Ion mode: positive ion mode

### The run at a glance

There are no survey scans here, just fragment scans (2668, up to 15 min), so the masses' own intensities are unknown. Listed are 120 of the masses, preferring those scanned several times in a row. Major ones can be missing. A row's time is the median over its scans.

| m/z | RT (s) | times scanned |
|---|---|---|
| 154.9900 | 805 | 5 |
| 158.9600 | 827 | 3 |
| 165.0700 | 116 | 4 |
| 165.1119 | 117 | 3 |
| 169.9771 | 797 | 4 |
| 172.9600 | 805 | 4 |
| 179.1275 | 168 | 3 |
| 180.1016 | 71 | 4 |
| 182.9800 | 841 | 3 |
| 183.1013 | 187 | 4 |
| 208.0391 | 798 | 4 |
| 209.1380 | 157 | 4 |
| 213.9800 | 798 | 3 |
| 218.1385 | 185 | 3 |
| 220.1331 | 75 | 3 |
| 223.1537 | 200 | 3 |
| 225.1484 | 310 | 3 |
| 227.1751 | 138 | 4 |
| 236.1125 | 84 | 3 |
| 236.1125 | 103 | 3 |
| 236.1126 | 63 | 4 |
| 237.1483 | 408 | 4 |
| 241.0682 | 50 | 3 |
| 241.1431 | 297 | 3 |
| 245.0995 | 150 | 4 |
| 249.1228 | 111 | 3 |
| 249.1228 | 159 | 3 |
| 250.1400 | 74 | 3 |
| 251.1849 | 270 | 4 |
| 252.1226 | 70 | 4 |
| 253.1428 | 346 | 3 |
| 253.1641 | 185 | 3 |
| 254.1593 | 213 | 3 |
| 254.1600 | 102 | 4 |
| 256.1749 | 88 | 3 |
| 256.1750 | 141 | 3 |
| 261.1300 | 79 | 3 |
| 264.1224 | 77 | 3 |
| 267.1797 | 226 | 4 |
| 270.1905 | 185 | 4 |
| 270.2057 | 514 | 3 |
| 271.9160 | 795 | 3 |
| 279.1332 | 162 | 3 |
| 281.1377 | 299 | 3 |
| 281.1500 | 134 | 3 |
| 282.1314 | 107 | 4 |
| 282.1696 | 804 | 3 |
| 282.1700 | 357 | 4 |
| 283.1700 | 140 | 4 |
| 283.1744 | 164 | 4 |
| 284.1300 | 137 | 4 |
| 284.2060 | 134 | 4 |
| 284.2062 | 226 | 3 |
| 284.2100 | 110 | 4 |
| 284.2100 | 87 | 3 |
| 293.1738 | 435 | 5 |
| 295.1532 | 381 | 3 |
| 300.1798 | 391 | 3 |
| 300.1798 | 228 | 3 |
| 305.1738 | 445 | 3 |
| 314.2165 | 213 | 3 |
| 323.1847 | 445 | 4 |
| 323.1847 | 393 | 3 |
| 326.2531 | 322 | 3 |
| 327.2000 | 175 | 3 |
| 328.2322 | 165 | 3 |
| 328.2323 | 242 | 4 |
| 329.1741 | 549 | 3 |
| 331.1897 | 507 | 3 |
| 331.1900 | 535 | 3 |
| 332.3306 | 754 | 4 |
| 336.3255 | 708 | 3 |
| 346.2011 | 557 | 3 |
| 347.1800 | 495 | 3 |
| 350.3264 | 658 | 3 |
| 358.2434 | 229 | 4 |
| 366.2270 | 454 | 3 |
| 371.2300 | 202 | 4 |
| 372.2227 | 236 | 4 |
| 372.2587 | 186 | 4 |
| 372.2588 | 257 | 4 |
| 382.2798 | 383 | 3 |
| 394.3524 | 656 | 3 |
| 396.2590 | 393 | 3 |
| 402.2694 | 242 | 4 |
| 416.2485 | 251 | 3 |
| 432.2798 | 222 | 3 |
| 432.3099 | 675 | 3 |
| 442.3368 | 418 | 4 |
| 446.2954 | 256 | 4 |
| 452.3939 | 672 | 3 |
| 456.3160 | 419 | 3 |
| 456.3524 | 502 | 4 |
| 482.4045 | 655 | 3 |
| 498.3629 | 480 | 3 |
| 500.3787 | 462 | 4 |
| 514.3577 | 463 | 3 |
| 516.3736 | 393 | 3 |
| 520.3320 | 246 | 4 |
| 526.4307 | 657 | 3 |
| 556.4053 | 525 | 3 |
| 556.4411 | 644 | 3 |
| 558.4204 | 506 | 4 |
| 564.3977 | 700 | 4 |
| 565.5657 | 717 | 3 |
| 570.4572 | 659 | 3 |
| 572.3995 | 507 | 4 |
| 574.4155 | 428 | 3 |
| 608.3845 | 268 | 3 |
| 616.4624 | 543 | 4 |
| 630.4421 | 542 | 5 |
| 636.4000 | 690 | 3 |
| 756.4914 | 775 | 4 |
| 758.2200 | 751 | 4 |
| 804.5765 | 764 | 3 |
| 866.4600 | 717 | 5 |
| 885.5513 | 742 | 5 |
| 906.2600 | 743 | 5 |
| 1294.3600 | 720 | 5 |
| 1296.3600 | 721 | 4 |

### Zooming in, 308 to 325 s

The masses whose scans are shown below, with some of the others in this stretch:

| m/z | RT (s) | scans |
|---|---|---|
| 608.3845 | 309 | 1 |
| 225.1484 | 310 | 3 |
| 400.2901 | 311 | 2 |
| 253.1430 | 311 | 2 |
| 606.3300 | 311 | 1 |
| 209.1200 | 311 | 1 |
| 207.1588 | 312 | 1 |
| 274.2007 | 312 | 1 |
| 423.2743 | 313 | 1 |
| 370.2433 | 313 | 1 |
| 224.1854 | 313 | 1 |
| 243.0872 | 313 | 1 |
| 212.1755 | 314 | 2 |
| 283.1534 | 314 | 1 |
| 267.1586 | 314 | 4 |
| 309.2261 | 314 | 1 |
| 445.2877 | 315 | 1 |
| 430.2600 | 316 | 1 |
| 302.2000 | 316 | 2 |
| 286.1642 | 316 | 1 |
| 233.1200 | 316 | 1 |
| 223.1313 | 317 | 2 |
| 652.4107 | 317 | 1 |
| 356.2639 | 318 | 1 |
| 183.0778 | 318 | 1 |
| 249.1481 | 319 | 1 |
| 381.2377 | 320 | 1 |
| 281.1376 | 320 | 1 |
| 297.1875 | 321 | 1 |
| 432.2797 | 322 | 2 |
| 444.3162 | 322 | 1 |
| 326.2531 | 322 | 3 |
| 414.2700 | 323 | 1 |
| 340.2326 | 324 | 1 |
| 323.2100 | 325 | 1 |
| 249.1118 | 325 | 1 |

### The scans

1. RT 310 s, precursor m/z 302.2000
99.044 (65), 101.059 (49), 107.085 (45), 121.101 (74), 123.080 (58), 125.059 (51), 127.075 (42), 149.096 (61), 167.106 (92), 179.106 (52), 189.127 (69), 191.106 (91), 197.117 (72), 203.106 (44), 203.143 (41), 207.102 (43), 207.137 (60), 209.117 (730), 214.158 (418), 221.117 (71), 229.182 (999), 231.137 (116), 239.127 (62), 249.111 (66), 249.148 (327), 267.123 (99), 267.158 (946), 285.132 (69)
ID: Small ions: 123.080 C8H11O+, 99.044 C5H7O2+. Formula: undetermined. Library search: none.

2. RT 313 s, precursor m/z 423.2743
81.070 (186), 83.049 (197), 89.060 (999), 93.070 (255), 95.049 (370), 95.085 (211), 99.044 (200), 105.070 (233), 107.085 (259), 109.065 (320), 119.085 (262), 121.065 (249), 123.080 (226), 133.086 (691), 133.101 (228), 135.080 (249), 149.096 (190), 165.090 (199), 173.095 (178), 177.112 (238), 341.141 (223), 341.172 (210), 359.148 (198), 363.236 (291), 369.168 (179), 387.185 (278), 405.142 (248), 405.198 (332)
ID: Ion formula probably C24H39O6+. The call may need more than this one scan. Confidence 0.62.
Peak assignments:
- 173.095: C12H13O+
- 165.090: C10H13O2+
- 149.096: C10H13O+
- 135.080: C9H11O+
- 123.080: C8H11O+
- 121.065: C8H9O+
- 119.085: C9H11+
- 109.065: C7H9O+
- 107.085: C8H11+
- 105.070: C8H9+
- 99.044: C5H7O2+
- 95.085: C7H11+
- 95.049: C6H7O+
- 93.070: C7H9+
- 83.049: C5H7O+
- 81.070: C6H9+

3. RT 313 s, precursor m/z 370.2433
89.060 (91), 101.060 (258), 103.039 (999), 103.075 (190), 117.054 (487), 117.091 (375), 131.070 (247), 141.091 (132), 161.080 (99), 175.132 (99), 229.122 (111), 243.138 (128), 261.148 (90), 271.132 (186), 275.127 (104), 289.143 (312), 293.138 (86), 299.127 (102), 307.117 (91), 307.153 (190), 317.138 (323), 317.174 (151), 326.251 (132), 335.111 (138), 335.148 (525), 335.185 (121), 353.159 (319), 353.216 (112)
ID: Mass differences fit NH3 to 353.216. Small ions: 161.080 C7H13O4+, 141.091 C8H13O2+, 131.070 C6H11O3+, 117.091 C6H13O2+, 117.054 C5H9O3+, 103.075 C5H11O2+, 103.039 C4H7O3+, 101.060 C5H9O2+, 89.060 C4H9O2+. Formula: undetermined. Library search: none.

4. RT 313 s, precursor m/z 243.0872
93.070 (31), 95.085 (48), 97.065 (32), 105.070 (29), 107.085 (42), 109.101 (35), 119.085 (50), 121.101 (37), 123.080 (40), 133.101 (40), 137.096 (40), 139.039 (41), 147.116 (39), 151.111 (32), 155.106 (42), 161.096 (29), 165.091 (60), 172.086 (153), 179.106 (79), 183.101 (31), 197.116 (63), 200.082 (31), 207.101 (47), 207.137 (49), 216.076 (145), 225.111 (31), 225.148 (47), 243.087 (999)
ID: Ion formula probably C12H11N4O2+. A better scan would help confirm this.

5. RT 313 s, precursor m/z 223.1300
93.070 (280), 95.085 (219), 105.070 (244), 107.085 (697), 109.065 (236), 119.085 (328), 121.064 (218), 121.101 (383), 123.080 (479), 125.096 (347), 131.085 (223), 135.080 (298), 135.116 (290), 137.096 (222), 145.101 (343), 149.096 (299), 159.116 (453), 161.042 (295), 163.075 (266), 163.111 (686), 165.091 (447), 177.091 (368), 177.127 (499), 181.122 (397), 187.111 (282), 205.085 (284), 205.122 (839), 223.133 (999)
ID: Small ions: 149.096 C10H13O+, 125.096 C8H13O+, 95.085 C7H11+. Formula: undetermined. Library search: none.

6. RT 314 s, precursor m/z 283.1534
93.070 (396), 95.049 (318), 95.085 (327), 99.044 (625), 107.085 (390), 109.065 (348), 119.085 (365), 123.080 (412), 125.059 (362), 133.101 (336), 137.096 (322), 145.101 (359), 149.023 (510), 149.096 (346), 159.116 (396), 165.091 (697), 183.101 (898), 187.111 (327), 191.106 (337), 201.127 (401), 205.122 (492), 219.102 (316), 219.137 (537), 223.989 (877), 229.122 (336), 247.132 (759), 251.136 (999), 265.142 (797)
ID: Ion formula C15H23O5+; adduct and structure open. Confidence 1.00.
Peak assignments:
- 265.142: C15H21O4+ loss of H2O
- 247.132: C15H19O3+ loss of 2 H2O
- 229.122: C15H17O2+ loss of 3 H2O
- 219.137: C14H19O2+ loss of CH2O2 + H2O
- 219.102: C13H15O3+
- 205.122: C13H17O2+ loss of C2H6O3
- 201.127: C14H17O+
- 191.106: C12H15O2+ loss of C3H8O3
- 187.111: C13H15O+
- 183.101: C10H15O3+
- 165.091: C10H13O2+
- 159.116: C12H15+
- 149.096: C10H13O+
- 149.023: C8H5O3+
- 137.096: C9H13O+
- 125.059: C7H9O2+
- 123.080: C8H11O+
- 119.085: C9H11+
- 109.065: C7H9O+
- 107.085: C8H11+
- 99.044: C5H7O2+
- 95.085: C7H11+
- 95.049: C6H7O+
- 93.070: C7H9+

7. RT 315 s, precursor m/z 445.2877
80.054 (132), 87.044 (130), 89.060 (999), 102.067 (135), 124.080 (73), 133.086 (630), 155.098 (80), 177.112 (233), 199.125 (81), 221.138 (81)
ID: Small ions: 89.060 C4H9O2+, 87.044 C4H7O2+. Often a marker: 89.060 (polyethylene glycol unit); isomers are possible. Formula: undetermined. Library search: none.

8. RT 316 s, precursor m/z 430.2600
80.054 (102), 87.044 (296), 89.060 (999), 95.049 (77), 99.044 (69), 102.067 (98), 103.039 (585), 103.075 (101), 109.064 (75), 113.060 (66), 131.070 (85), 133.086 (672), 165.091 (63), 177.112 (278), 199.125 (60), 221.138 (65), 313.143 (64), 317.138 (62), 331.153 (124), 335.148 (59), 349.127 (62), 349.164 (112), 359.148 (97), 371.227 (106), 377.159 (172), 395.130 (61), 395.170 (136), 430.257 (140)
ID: Small ions: 165.091 C10H13O2+, 131.070 C6H11O3+, 113.060 C6H9O2+, 109.064 C7H9O+, 103.075 C5H11O2+, 103.039 C4H7O3+, 99.044 C5H7O2+, 95.049 C6H7O+, 89.060 C4H9O2+, 87.044 C4H7O2+. Often a marker: 89.060 (polyethylene glycol unit); isomers are possible. Formula: undetermined. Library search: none.

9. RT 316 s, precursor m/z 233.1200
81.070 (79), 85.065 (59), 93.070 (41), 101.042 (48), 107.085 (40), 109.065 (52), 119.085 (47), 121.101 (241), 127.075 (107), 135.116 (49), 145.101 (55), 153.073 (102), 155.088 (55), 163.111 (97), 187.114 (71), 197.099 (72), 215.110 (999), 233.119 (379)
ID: Ion formula probably C11H21O3S+. Confidence 0.82.
Peak assignments:
- 233.119: precursor
- 215.110: C11H19O2S+ loss of H2O
- 197.099: C11H17OS+ loss of 2 H2O
- 187.114: C10H19OS+ loss of CH2O2
- 163.111: C11H15O+
- 155.088: C9H15S+ loss of C2H6O3
- 153.073: C9H13S+
- 135.116: C10H15+
- 127.075: C7H11O2+
- 119.085: C9H11+
- 109.065: C7H9O+
- 107.085: C8H11+
- 101.042: C5H9S+
- 93.070: C7H9+
- 85.065: C5H9O+
- 81.070: C6H9+

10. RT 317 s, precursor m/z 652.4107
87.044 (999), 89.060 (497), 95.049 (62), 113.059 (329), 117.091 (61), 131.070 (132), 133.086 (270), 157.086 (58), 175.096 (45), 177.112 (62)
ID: Tentatively HO-PEG14-OH, OCCOCCOCCOCCOCCOCCOCCOCCOCCOCCOCCOCCOCCOCCO (C28H58O15, [M+NH4]+). Confidence 0.69. Class: Organooxygen compounds.
Peak assignments:
- 177.112: C8H17O4+
- 175.096: C8H15O4+
- 157.086: C8H13O3+
- 131.070: C6H11O3+
- 117.091: C6H13O2+
- 113.059: C6H9O2+
- 95.049: C6H7O+
- 89.060: C4H9O2+
- 87.044: C4H7O2+
Candidates for C28H58O15 [M+NH4]+, with the chance of each:
- 0.69 HO-PEG14-OH, OCCOCCOCCOCCOCCOCCOCCOCCOCCOCCOCCOCCOCCOCCO
- 0.31 not listed

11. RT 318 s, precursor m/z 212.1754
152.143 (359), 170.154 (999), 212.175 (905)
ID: C11H22N3O+; most likely C11H21N3O as [M+H]+. No structure assigned. Confidence 0.82.
Peak assignments:
- 212.175: precursor
- 170.154: C10H20NO+ loss of CH2N2
- 152.143: C10H18N+ loss of CH4N2O

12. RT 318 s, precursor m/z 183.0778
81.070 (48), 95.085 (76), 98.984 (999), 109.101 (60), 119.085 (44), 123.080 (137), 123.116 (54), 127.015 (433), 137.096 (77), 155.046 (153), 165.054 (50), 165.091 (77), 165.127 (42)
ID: Tentatively Triethyl phosphate, CCOP(=O)(OCC)OCC or a related isomer (C6H15O4P, [M+H]+). A better scan would help confirm this. Confidence 0.69.
Peak assignments:
- 155.046: C4H12O4P+ loss of C2H4
- 127.015: C2H8O4P+ loss of C4H8
- 98.984: H4O4P+ loss of C6H12
- 81.070: C6H9+
Candidates for C6H15O4P [M+H]+, with the chance of each:
- 0.45 Triethyl phosphate, CCOP(=O)(OCC)OCC
- 0.55 not listed

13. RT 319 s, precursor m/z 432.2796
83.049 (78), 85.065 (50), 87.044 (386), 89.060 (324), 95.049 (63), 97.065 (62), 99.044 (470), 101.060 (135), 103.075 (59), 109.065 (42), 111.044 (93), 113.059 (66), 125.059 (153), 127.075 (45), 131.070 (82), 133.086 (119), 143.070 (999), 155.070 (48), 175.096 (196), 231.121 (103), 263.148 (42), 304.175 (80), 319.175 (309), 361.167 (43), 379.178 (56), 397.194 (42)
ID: Tentatively Nonaethylene glycol, OCCOCCOCCOCCOCCOCCOCCOCCOCCO or a related isomer (C18H38O10, [M+NH4]+). Confidence 0.55.
Peak assignments:
- 319.175: C15H27O7+
- 231.121: C11H19O5+
- 175.096: C8H15O4+
- 155.070: C8H11O3+
- 143.070: C7H11O3+
- 131.070: C6H11O3+
- 127.075: C7H11O2+
- 125.059: C7H9O2+
- 113.059: C6H9O2+
- 111.044: C6H7O2+
- 109.065: C7H9O+
- 103.075: C5H11O2+
- 101.060: C5H9O2+
- 99.044: C5H7O2+
- 97.065: C6H9O+
- 95.049: C6H7O+
- 89.060: C4H9O2+
- 87.044: C4H7O2+
- 85.065: C5H9O+
- 83.049: C5H7O+
Candidates for C18H38O10 [M+NH4]+, with the chance of each:
- 0.25 Nonaethylene glycol, OCCOCCOCCOCCOCCOCCOCCOCCOCCO
- 0.75 not listed

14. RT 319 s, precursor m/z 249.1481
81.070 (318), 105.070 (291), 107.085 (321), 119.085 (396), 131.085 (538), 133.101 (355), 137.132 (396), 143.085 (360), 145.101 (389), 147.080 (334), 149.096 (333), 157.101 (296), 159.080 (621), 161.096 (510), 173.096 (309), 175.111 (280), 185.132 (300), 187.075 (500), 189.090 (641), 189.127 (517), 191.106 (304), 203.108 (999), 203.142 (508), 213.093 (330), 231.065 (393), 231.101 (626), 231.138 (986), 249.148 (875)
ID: C15H21O3+; most likely C15H20O3 as [M+H]+. No structure assigned. Confidence 0.99.
Peak assignments:
- 249.148: precursor
- 231.138: C15H19O2+ loss of H2O
- 203.142: C14H19O+ loss of CH2O2
- 191.106: C12H15O2+ loss of C3H6O
- 189.127: C13H17O+ loss of C2H4O2
- 189.090: C12H13O2+ loss of C3H8O
- 187.075: C12H11O2+
- 185.132: C14H17+ loss of CH2O2 + H2O
- 175.111: C12H15O+ loss of C3H6O2
- 173.096: C12H13O+ loss of C3H8O2
- 161.096: C11H13O+ loss of C4H8O2
- 159.080: C11H11O+ loss of C4H10O2
- 157.101: C12H13+ loss of C3H8O3
- 149.096: C10H13O+
- 147.080: C10H11O+
- 143.085: C11H11+
- 137.132: C10H17+
- 131.085: C10H11+
- 119.085: C9H11+
- 107.085: C8H11+
- 105.070: C8H9+
- 81.070: C6H9+

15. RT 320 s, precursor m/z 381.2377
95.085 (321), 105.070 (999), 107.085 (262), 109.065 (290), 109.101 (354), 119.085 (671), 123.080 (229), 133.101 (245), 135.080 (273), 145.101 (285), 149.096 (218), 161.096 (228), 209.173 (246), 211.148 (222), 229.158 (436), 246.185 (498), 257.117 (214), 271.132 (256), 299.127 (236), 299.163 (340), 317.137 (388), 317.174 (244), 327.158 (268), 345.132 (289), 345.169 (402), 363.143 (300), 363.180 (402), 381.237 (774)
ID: Small ions: 149.096 C10H13O+, 135.080 C9H11O+, 123.080 C8H11O+, 119.085 C9H11+, 109.101 C8H13+, 109.065 C7H9O+, 107.085 C8H11+, 105.070 C8H9+, 95.085 C7H11+. Tentative formulas, best first: C20H33N2O5+ 0.17. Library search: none.

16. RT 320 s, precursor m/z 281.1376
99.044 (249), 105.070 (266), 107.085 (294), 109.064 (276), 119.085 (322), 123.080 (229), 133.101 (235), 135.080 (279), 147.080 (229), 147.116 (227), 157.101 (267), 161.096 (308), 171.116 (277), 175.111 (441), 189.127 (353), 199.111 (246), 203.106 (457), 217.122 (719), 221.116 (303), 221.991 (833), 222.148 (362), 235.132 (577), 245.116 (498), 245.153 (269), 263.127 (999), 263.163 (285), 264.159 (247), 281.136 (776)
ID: Mass differences fit H2O to 263.127, 2 H2O to 245.116, CH2O2 to 235.132, CH2O2 + H2O to 217.122. Small ions: 171.116 C13H15+, 157.101 C12H13+, 147.116 C11H15+, 135.080 C9H11O+, 123.080 C8H11O+, 119.085 C9H11+, 109.064 C7H9O+, 107.085 C8H11+, 105.070 C8H9+, 99.044 C5H7O2+. Formula: undetermined. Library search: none.

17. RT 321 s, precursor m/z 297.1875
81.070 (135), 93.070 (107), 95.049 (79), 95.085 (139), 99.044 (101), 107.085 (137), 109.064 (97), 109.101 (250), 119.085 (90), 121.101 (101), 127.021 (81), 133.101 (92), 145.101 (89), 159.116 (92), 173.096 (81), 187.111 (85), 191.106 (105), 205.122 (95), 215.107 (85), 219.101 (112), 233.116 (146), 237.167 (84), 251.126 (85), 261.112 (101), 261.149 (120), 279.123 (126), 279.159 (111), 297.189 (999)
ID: Mass differences fit C2H4O2 to 237.167. Small ions: 119.085 C9H11+, 109.101 C8H13+, 109.064 C7H9O+, 107.085 C8H11+, 99.044 C5H7O2+, 95.085 C7H11+, 95.049 C6H7O+, 93.070 C7H9+, 81.070 C6H9+. Formula: undetermined. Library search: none.

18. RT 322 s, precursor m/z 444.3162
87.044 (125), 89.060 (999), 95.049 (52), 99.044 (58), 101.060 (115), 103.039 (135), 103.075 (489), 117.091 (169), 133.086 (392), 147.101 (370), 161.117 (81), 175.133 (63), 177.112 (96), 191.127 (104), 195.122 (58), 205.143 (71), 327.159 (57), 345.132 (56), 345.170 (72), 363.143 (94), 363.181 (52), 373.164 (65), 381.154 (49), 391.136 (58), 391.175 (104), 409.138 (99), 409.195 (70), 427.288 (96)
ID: C20H46NO9+; most likely C20H42O9 as [M+NH4]+. No structure assigned. Confidence 0.88.
Peak assignments:
- 427.288: C20H43O9+ loss of NH3
- 205.143: C10H21O4+
- 195.122: C8H19O5+
- 191.127: C9H19O4+
- 177.112: C8H17O4+
- 175.133: C9H19O3+
- 161.117: C8H17O3+
- 147.101: C7H15O3+
- 117.091: C6H13O2+
- 103.075: C5H11O2+
- 103.039: C4H7O3+
- 101.060: C5H9O2+
- 99.044: C5H7O2+
- 95.049: C6H7O+
- 89.060: C4H9O2+
- 87.044: C4H7O2+

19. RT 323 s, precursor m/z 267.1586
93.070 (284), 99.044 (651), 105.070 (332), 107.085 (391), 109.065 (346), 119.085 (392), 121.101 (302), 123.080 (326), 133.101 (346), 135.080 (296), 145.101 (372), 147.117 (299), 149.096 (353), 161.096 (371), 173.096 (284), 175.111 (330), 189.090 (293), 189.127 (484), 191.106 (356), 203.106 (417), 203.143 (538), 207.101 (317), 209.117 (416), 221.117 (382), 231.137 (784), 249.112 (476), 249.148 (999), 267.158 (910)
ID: Ion formula C15H23O4+; adduct and structure open. Confidence 1.00. Class: Prenol lipids.
Peak assignments:
- 267.158: precursor
- 249.148: C15H21O3+ loss of H2O
- 231.137: C15H19O2+ loss of 2 H2O
- 221.117: C13H17O3+ loss of C2H6O
- 209.117: C12H17O3+ loss of C3H6O
- 207.101: C12H15O3+ loss of C3H8O
- 203.143: C14H19O+ loss of CH2O2 + H2O
- 203.106: C13H15O2+
- 191.106: C12H15O2+ loss of C3H8O2
- 189.127: C13H17O+ loss of C2H6O3
- 189.090: C12H13O2+
- 175.111: C12H15O+ loss of C3H8O3
- 173.096: C12H13O+
- 161.096: C11H13O+
- 149.096: C10H13O+
- 147.117: C11H15+
- 135.080: C9H11O+
- 123.080: C8H11O+
- 119.085: C9H11+
- 109.065: C7H9O+
- 107.085: C8H11+
- 105.070: C8H9+
- 99.044: C5H7O2+
- 93.070: C7H9+

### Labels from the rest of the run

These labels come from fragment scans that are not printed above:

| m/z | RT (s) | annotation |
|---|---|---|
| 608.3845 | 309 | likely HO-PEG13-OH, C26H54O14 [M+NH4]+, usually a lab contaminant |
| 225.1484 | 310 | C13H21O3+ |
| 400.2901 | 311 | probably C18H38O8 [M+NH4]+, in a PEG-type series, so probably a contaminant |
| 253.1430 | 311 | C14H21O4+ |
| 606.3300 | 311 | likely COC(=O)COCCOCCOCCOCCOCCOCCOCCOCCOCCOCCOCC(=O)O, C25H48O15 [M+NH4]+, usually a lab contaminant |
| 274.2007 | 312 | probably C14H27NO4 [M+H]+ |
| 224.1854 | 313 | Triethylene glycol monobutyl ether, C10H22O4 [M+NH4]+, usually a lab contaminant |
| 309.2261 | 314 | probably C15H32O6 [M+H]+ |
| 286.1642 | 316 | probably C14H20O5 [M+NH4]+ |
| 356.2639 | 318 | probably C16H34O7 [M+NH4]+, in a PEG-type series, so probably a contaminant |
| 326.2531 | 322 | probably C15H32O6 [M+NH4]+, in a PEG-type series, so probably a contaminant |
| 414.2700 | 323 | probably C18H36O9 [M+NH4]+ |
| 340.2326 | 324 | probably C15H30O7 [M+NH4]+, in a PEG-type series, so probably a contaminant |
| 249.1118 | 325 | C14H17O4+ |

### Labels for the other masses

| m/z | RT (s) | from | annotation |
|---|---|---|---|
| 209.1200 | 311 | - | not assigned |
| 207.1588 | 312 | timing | probably [M+H]+ of the molecule that gives 224.1854 (Triethylene glycol monobutyl ether), usually a lab contaminant |
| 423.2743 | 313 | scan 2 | tentatively C24H39O6+ |
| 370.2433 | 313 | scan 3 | not assigned |
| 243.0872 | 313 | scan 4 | tentatively C12H11N4O2+ |
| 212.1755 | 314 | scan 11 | probably C11H21N3O [M+H]+ |
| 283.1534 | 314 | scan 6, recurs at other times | C15H23O5+ (perhaps background, or a peak's tail) |
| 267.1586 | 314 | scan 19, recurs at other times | C15H23O4+ (perhaps background, or a peak's tail) |
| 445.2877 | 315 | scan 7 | not assigned |
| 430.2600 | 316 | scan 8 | not assigned |
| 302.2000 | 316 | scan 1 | not assigned |
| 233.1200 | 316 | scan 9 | tentatively C11H21O3S+ |
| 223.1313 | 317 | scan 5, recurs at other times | not assigned (perhaps background, or a peak's tail) |
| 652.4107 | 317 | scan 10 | tentatively HO-PEG14-OH, C28H58O15 [M+NH4]+, usually a lab contaminant |
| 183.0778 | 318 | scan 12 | tentatively Triethyl phosphate or an isomer, C6H15O4P [M+H]+, usually a lab contaminant |
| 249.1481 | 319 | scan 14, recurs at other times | probably C15H20O3 [M+H]+ (perhaps background, or a peak's tail) |
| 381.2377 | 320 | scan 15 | not assigned |
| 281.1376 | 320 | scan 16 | not assigned |
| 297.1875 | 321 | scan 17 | not assigned |
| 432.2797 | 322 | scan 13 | tentatively Nonaethylene glycol or an isomer, C18H38O10 [M+NH4]+, usually a lab contaminant |
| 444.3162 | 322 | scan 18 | probably C20H42O9 [M+NH4]+, in a PEG-type series, so probably a contaminant |
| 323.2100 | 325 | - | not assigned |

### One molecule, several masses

- At 313 s, 2 masses probably come from one molecule, Triethylene glycol monobutyl ether (C10H22O4), usually a lab contaminant: 224.1854 [M+NH4]+ and 207.1588 [M+H]+.